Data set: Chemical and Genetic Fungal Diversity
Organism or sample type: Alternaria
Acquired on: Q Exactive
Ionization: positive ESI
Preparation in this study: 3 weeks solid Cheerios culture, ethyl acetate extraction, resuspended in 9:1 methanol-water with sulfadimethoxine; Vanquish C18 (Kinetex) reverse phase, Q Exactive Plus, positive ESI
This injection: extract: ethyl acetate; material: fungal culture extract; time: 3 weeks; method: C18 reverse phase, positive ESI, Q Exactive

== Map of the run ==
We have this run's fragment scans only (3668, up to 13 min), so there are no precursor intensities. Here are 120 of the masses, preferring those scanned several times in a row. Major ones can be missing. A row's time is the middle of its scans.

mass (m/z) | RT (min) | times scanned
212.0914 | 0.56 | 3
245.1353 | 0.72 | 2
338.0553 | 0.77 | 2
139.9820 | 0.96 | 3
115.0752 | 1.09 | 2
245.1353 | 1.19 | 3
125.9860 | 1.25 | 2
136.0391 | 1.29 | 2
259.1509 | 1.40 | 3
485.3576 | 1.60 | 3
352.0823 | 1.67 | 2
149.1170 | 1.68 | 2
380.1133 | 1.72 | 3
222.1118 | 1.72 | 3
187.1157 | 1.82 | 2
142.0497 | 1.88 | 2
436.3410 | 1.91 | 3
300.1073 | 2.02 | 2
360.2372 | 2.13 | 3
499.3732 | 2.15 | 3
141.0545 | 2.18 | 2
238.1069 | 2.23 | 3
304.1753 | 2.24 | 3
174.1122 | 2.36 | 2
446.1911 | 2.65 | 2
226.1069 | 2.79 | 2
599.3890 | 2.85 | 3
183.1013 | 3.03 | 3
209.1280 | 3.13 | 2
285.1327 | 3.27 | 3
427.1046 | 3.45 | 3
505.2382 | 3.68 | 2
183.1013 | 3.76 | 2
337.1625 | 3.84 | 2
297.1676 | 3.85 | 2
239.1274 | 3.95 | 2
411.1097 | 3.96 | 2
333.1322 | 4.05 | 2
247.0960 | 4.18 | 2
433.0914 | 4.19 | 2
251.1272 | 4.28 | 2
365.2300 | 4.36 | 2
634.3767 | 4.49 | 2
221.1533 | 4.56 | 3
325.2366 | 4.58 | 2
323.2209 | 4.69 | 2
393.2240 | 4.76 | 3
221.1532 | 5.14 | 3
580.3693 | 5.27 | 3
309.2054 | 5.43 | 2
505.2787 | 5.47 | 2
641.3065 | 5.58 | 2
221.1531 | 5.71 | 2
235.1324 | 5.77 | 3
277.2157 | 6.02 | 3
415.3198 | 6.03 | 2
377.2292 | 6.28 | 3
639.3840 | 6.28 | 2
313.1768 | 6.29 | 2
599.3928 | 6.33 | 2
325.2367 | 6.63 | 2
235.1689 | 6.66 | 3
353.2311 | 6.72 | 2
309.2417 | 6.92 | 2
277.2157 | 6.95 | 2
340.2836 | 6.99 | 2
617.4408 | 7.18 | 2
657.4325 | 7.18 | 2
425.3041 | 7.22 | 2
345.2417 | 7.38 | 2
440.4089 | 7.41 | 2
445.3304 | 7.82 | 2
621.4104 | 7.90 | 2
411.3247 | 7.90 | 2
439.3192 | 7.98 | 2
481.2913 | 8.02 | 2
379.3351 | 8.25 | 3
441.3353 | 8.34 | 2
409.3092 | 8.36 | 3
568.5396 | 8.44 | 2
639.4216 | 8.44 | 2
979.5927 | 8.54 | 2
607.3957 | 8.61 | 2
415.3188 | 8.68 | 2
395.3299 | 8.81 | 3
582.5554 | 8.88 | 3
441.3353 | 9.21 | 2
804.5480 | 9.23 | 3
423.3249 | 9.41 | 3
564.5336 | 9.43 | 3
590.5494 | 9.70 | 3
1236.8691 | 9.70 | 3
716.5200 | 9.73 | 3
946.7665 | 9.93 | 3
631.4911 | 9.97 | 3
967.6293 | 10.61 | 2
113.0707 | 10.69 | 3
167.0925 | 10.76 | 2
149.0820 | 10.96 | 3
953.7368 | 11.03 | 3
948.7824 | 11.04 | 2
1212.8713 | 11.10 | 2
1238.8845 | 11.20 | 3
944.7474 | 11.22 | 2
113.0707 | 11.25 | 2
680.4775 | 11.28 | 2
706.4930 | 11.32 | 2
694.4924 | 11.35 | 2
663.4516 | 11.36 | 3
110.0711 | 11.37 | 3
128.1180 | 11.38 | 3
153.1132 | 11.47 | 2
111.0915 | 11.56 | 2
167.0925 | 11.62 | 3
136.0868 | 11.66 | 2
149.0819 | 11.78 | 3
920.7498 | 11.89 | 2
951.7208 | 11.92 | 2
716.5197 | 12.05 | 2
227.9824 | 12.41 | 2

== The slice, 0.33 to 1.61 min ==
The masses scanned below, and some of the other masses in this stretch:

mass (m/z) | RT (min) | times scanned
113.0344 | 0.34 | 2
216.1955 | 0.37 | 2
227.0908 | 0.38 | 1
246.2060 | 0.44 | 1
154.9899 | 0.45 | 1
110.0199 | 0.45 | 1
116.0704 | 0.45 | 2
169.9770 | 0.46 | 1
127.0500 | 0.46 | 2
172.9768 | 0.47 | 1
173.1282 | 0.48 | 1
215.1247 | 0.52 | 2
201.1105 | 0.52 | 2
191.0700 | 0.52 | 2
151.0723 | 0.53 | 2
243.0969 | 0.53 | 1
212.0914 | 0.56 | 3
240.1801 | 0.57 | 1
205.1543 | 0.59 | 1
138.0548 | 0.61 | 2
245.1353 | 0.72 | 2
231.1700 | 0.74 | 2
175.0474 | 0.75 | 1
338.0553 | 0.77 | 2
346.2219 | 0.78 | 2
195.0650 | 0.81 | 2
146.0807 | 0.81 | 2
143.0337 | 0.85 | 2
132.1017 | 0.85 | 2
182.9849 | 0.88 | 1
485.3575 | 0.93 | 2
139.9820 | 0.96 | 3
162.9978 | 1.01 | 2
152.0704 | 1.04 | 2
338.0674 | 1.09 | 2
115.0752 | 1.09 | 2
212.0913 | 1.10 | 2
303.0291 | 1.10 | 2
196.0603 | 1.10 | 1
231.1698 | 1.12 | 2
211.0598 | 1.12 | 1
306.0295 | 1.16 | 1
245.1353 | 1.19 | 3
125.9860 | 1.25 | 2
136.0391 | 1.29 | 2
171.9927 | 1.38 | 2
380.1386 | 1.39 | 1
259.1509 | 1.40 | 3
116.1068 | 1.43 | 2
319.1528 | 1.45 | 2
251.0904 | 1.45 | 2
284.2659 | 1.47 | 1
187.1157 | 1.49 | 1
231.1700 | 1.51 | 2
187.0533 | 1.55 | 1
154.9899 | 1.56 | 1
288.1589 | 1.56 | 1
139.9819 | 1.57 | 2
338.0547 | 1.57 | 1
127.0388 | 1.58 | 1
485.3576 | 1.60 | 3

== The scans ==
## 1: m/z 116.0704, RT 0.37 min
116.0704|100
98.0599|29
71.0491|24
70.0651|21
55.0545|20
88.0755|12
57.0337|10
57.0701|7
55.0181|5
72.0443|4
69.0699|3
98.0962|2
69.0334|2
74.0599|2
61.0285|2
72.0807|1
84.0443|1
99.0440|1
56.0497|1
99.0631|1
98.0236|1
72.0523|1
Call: Composition C5H10NO2+; not identified further. Confidence 1.00.
Peak formulas, by exact mass:
  55.0181 C3H3O+ (loss of C2H7NO)
  55.0545 C4H7+ (loss of CH3NO2)
  57.0337 C3H5O+ (loss of C2H5NO)
  57.0701 C4H9+ (loss of CHNO2)
  61.0285 C2H5O2+ (loss of C3H5N)
  69.0334 C4H5O+ (loss of CH5NO)
  70.0651 C4H8N+ (loss of CH2O2)
  71.0491 C4H7O+ (loss of CH3NO)
  72.0443 C3H6NO+ (loss of C2H4O)
  74.0599 C3H8NO+ (loss of C2H2O)
  88.0755 C4H10NO+ (loss of CO)
  98.0599 C5H8NO+ (loss of H2O)
  116.0704 C5H10NO2+ precursor

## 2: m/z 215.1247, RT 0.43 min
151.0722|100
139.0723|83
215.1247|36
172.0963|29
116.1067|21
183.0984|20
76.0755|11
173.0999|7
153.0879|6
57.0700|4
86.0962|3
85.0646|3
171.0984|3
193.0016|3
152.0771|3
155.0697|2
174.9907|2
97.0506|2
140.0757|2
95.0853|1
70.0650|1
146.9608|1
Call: [M+H]+ of C7H14N6O2; best candidate, uncertain: 2-N,4-N-bis(methoxymethyl)-1,3,5-triazine-2,4,6-triamine, COCNc1nc(N)nc(NCOC)n1. Confidence 0.67.
Possible structures for C7H14N6O2 [M+H]+ (probability):
  2-N,4-N-bis(methoxymethyl)-1,3,5-triazine-2,4,6-triamine, COCNc1nc(N)nc(NCOC)n1: 67%
  2-N,2-N-bis(methoxymethyl)-1,3,5-triazine-2,4,6-triamine, COCN(COC)c1nc(N)nc(N)n1: 10%
  not listed: 23%
Peak formulas, by exact mass:
  76.0755 C3H10NO+
  183.0984 C6H11N6O+ (loss of CH4O)
  215.1247 C7H15N6O2+ precursor

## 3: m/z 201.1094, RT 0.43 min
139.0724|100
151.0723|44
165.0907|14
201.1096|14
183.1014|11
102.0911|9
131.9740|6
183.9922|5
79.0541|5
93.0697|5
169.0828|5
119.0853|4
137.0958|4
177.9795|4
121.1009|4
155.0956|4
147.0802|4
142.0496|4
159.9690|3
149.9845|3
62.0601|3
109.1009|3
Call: C6H13N6O2+; most likely C6H12N6O2 as [M+H]+. No structure assigned. This scan alone may not settle the call. Confidence 0.75.
Possible structures for C6H12N6O2 [M+H]+ (probability):
  COCNc1nc(N)nc(NCO)n1: 17%
  not listed: 83%

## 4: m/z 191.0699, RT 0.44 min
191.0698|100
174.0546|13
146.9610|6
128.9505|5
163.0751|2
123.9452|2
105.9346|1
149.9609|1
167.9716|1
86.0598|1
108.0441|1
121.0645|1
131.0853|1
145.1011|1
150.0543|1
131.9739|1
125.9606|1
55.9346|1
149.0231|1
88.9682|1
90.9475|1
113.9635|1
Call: Tentative composition C11H11O3+. This scan alone may not settle the call.

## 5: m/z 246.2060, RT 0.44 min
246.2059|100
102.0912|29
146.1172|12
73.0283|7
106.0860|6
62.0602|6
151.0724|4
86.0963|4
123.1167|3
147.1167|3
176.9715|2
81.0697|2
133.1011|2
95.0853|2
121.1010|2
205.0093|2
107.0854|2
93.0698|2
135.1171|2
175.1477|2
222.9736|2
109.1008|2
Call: Composition C13H28NO3+; not identified further. Confidence 0.94.
Peak formulas, by exact mass:
  62.0602 C2H8NO+
  73.0283 C3H5O2+
  81.0697 C6H9+
  86.0963 C5H12N+
  93.0698 C7H9+
  95.0853 C7H11+
  102.0912 C5H12NO+
  106.0860 C4H12NO2+
  107.0854 C8H11+
  109.1008 C8H13+
  123.1167 C9H15+
  133.1011 C10H13+
  135.1171 C10H15+
  146.1172 C7H16NO2+
  147.1167 C11H15+
  175.1477 C13H19+
  246.2059 C13H28NO3+ precursor

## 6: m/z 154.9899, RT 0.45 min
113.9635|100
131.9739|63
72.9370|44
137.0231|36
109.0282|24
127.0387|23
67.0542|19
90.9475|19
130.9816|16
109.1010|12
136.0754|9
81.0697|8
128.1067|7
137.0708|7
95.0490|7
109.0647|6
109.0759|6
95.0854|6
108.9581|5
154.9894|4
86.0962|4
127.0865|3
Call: Reads as iron adduct ion (FeC4H7N2O+). Confidence 0.93.

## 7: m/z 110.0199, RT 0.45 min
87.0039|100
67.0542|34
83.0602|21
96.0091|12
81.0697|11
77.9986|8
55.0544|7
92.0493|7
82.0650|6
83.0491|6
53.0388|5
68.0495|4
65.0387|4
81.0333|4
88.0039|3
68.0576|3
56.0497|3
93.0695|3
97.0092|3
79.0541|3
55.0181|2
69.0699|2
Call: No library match. No confident formula.

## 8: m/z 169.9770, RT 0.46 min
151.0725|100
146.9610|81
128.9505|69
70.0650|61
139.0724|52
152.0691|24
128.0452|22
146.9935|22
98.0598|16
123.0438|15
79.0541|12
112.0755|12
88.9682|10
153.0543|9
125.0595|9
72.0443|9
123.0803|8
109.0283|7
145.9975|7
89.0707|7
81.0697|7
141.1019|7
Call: Reads as iron adduct ion (FeC4H6N2O2+). This scan alone may not settle the call. Confidence 0.86.

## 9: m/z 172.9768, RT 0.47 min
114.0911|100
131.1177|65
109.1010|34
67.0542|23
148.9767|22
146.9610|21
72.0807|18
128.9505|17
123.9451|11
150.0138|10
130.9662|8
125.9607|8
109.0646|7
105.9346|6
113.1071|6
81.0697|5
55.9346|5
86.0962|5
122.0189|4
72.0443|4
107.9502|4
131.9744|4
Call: Reads as iron adduct ion (FeC4H7NO3+). This scan alone may not settle the call. Confidence 0.92.

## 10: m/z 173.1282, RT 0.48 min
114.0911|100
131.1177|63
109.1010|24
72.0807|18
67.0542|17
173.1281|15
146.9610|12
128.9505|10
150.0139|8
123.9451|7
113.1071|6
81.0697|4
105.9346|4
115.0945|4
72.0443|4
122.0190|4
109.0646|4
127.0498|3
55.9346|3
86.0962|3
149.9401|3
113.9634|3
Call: C8H17N2O2+; most likely C8H16N2O2 as [M+H]+. No structure assigned. Confidence 0.98. Class: Carboxylic acids and derivatives.
Peak formulas, by exact mass:
  67.0542 C5H7+
  72.0807 C4H10N+
  81.0697 C6H9+ (loss of C2H8N2O2)
  113.1071 C6H13N2+ (loss of C2H4O2)
  114.0911 C6H12NO+ (loss of C2H5NO)
  131.1177 C6H15N2O+ (loss of C2H2O)
  173.1281 C8H17N2O2+ precursor

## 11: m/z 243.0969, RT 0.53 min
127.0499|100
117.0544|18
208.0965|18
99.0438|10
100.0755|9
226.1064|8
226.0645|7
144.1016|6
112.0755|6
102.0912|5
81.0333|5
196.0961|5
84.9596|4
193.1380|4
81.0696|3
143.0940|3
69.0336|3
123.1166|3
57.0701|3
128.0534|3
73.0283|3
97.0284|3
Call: [M+H]+ of C10H14N2O5. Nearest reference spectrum Thymidine, Cc1cn(C2CC(O)C(CO)O2)c(=O)nc1O; the fit is partial, so an isomer is as likely.
Peak formulas, by exact mass:
  69.0336 C4H5O+
  73.0283 C3H5O2+
  81.0333 C5H5O+
  99.0438 C5H7O2+
  117.0544 C5H9O3+
  127.0499 C5H7N2O2+

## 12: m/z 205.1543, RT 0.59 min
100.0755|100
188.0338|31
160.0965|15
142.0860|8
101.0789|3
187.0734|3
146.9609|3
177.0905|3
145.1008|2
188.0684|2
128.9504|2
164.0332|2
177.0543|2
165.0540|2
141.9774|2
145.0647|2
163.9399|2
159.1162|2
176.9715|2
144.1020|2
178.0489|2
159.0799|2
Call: Composition C9H21N2O3+; not identified further. Confidence 0.94.
Peak formulas, by exact mass:
  100.0755 C5H10NO+
  142.0860 C7H12NO2+
  160.0965 C7H14NO3+ (loss of C2H7N)

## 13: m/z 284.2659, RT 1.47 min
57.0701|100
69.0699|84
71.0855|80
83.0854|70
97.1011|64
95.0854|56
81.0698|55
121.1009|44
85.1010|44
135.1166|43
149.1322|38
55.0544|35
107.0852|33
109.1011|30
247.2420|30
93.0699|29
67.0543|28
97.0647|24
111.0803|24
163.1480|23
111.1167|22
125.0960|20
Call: Tentative composition C18H35O2+. What was isolated is the M+1 isotope of that ion. Confidence 0.83.

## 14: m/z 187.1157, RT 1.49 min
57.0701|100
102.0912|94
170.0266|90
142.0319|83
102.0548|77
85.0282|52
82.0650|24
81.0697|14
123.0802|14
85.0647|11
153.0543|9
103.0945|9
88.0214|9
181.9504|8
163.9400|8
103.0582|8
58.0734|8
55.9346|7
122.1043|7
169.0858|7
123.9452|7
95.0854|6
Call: Tentative composition C9H16NO3+. What was isolated is the M+1 isotope of that ion. Confidence 0.76.

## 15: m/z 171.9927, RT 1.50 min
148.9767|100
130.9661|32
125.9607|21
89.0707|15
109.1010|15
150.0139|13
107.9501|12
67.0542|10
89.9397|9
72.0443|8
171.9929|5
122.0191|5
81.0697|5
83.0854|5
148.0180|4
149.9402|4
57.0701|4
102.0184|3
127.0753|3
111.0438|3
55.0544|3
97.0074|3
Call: Likely inorganic or metal-containing ion. Confidence 0.80.

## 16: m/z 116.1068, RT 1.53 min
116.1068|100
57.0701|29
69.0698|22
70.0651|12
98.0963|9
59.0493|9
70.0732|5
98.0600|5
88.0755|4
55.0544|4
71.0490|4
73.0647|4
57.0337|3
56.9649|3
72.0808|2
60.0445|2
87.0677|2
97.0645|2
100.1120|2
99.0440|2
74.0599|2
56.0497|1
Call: Composition C6H14NO+; not identified further. Confidence 1.00.
Peak formulas, by exact mass:
  55.0544 C4H7+ (loss of C2H7NO)
  56.0497 C3H6N+ (loss of C3H8O)
  57.0337 C3H5O+ (loss of C3H9N)
  57.0701 C4H9+ (loss of C2H5NO)
  59.0493 C3H7O+ (loss of C3H7N)
  60.0445 C2H6NO+ (loss of C4H8)
  69.0698 C5H9+ (loss of CH5NO)
  70.0651 C4H8N+ (loss of C2H6O)
  71.0490 C4H7O+ (loss of C2H7N)
  72.0808 C4H10N+ (loss of C2H4O)
  73.0647 C4H9O+ (loss of C2H5N)
  74.0599 C3H8NO+ (loss of C3H6)
  88.0755 C4H10NO+ (loss of C2H4)
  98.0963 C6H12N+ (loss of H2O)
  116.1068 C6H14NO+ precursor

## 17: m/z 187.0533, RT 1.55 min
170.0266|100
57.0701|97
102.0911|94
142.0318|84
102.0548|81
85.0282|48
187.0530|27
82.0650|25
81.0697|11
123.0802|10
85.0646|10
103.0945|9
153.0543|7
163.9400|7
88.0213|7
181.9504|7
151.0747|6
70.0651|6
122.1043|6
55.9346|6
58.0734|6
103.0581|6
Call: Tentative composition C7H11N2O2S+. Confidence 0.86.
Peak formulas, by exact mass:
  57.0701 C4H9+
  70.0651 C4H8N+
  81.0697 C6H9+
  82.0650 C5H8N+
  85.0282 C4H5O2+
  85.0646 C5H9O+
  88.0213 C3H6NS+ (loss of C4H5NO2)
  102.0548 C4H8NO2+ (loss of C3H3NS)
  142.0318 C6H8NOS+ (loss of CH3NO)
  170.0266 C7H8NO2S+ (loss of NH3)
  187.0530 C7H11N2O2S+ precursor

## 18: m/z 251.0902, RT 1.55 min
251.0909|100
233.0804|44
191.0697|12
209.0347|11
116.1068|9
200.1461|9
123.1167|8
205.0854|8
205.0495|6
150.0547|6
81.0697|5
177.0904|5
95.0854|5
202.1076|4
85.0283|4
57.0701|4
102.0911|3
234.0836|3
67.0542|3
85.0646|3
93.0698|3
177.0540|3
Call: [M+H]+ of C13H14O5; best candidate, uncertain: Citrinin, CC1=C2C(=COC(C)C2C)C(=O)C(C(=O)O)=C1O. This scan alone may not settle the call. Confidence 0.70.
Possible structures for C13H14O5 [M+H]+ (probability):
  Citrinin, CC1=C2C(=COC(C)C2C)C(=O)C(C(=O)O)=C1O: 70%
  Talacoumarin A, COc1cc(O)c2oc(=O)c(CC(C)O)cc2c1: 3%
  not listed: 27%
Peak formulas, by exact mass:
  57.0701 C4H9+
  67.0542 C5H7+
  81.0697 C6H9+
  85.0283 C4H5O2+
  85.0646 C5H9O+
  93.0698 C7H9+
  95.0854 C7H11+
  177.0540 C10H9O3+ (loss of C3H6O2)
  177.0904 C11H13O2+ (loss of C2H2O3)
  191.0697 C11H11O3+ (loss of C2H4O2)
  205.0495 C11H9O4+ (loss of C2H6O)
  205.0854 C12H13O3+ (loss of CH2O2)
  233.0804 C13H13O4+ (loss of H2O)
  251.0909 C13H15O5+ precursor

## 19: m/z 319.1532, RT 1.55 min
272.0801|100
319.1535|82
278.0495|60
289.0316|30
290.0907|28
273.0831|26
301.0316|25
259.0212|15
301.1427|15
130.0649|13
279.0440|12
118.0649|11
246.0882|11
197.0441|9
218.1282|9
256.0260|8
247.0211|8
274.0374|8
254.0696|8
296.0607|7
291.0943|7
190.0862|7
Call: Composition C18H23O5+; not identified further. This scan alone may not settle the call. Much of the strong signal is not assigned to this ion.

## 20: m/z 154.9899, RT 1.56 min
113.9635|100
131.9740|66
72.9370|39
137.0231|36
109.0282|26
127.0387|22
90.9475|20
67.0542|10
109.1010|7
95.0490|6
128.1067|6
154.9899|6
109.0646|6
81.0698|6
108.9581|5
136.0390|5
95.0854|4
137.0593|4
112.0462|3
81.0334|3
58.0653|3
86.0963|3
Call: Reads as iron adduct ion (FeC4H7N2O+). Confidence 0.93.

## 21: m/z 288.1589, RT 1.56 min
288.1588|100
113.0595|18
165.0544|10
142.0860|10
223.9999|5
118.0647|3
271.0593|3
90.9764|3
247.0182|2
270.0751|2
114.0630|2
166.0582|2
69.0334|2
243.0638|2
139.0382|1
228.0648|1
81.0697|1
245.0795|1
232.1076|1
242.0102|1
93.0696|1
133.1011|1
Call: Tentative composition C17H22NO3+. Confidence 0.63.
Peak formulas, by exact mass:
  69.0334 C4H5O+
  81.0697 C6H9+
  93.0696 C7H9+
  113.0595 C6H9O2+
  118.0647 C8H8N+
  133.1011 C10H13+
  139.0382 C7H7O3+
  142.0860 C7H12NO2+
  165.0544 C9H9O3+
  288.1588 C17H22NO3+ precursor

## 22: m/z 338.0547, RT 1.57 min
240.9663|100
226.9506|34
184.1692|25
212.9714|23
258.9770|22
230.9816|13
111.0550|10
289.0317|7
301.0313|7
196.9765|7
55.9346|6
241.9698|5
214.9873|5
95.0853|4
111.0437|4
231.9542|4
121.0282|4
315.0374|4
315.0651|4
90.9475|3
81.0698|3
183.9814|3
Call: Likely inorganic or metal-containing ion. Confidence 0.80.

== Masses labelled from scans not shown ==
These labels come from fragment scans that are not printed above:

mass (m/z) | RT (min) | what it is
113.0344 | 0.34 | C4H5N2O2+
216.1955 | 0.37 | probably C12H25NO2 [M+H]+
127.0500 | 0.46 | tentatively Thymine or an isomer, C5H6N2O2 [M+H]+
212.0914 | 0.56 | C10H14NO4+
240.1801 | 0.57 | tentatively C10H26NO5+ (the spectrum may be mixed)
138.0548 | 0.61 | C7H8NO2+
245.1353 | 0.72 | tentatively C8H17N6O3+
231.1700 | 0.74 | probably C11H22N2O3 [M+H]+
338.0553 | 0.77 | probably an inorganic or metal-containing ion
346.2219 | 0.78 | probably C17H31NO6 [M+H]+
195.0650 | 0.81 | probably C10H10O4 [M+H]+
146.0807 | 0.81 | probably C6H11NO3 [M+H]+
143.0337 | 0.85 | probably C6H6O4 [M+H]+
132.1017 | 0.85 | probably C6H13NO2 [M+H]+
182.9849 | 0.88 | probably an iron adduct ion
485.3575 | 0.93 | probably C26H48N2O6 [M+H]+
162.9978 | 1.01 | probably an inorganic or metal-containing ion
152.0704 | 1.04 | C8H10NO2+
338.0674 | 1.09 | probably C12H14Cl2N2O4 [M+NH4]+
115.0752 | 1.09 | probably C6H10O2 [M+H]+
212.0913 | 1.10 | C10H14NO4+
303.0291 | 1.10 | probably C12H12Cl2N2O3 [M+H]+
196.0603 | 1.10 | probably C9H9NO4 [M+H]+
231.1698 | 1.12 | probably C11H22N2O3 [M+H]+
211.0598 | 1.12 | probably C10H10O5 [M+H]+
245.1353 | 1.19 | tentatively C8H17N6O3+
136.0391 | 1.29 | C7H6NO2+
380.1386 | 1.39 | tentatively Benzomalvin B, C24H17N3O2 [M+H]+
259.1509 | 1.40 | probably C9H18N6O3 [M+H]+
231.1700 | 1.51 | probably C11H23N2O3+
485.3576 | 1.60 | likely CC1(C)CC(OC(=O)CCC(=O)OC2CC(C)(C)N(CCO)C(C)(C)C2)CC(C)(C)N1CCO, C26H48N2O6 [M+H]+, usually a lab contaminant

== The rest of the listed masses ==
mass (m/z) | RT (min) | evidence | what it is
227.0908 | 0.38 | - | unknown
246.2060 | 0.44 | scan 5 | C13H28NO3+
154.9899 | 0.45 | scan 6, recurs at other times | probably an iron adduct ion (perhaps background, or a peak's tail)
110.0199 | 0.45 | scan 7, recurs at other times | unknown (perhaps background, or a peak's tail)
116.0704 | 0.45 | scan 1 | C5H10NO2+
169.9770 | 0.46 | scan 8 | probably an iron adduct ion
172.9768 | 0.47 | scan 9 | probably an iron adduct ion
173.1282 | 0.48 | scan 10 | probably C8H16N2O2 [M+H]+
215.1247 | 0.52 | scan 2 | tentatively 2-N,4-N-bis(methoxymethyl)-1,3,5-triazine-2,4,6-triamine, C7H14N6O2 [M+H]+, usually a lab contaminant
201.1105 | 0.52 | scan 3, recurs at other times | probably C6H12N6O2 [M+H]+ (perhaps background, or a peak's tail)
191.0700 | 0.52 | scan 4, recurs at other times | tentatively C11H11O3+ (perhaps background, or a peak's tail)
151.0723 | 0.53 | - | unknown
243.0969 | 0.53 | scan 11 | tentatively Thymidine or an isomer, C10H14N2O5 [M+H]+
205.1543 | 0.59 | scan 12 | C9H21N2O3+
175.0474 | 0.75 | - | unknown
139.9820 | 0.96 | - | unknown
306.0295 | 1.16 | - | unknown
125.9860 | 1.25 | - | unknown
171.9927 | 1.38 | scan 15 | probably an inorganic or metal-containing ion
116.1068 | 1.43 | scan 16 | C6H14NO+
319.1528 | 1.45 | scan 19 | probably C18H23O5+ (the spectrum may be mixed)
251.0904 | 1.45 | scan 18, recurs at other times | tentatively Citrinin, C13H14O5 [M+H]+ (perhaps background, or a peak's tail)
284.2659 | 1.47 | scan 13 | perhaps an isotope peak of C18H35O2+
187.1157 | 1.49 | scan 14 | perhaps an isotope peak of C9H16NO3+
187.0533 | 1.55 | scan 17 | tentatively C7H11N2O2S+
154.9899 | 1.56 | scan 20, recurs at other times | probably an iron adduct ion (perhaps background, or a peak's tail)
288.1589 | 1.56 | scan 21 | tentatively C17H22NO3+
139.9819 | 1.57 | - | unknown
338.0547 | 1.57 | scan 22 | probably an inorganic or metal-containing ion
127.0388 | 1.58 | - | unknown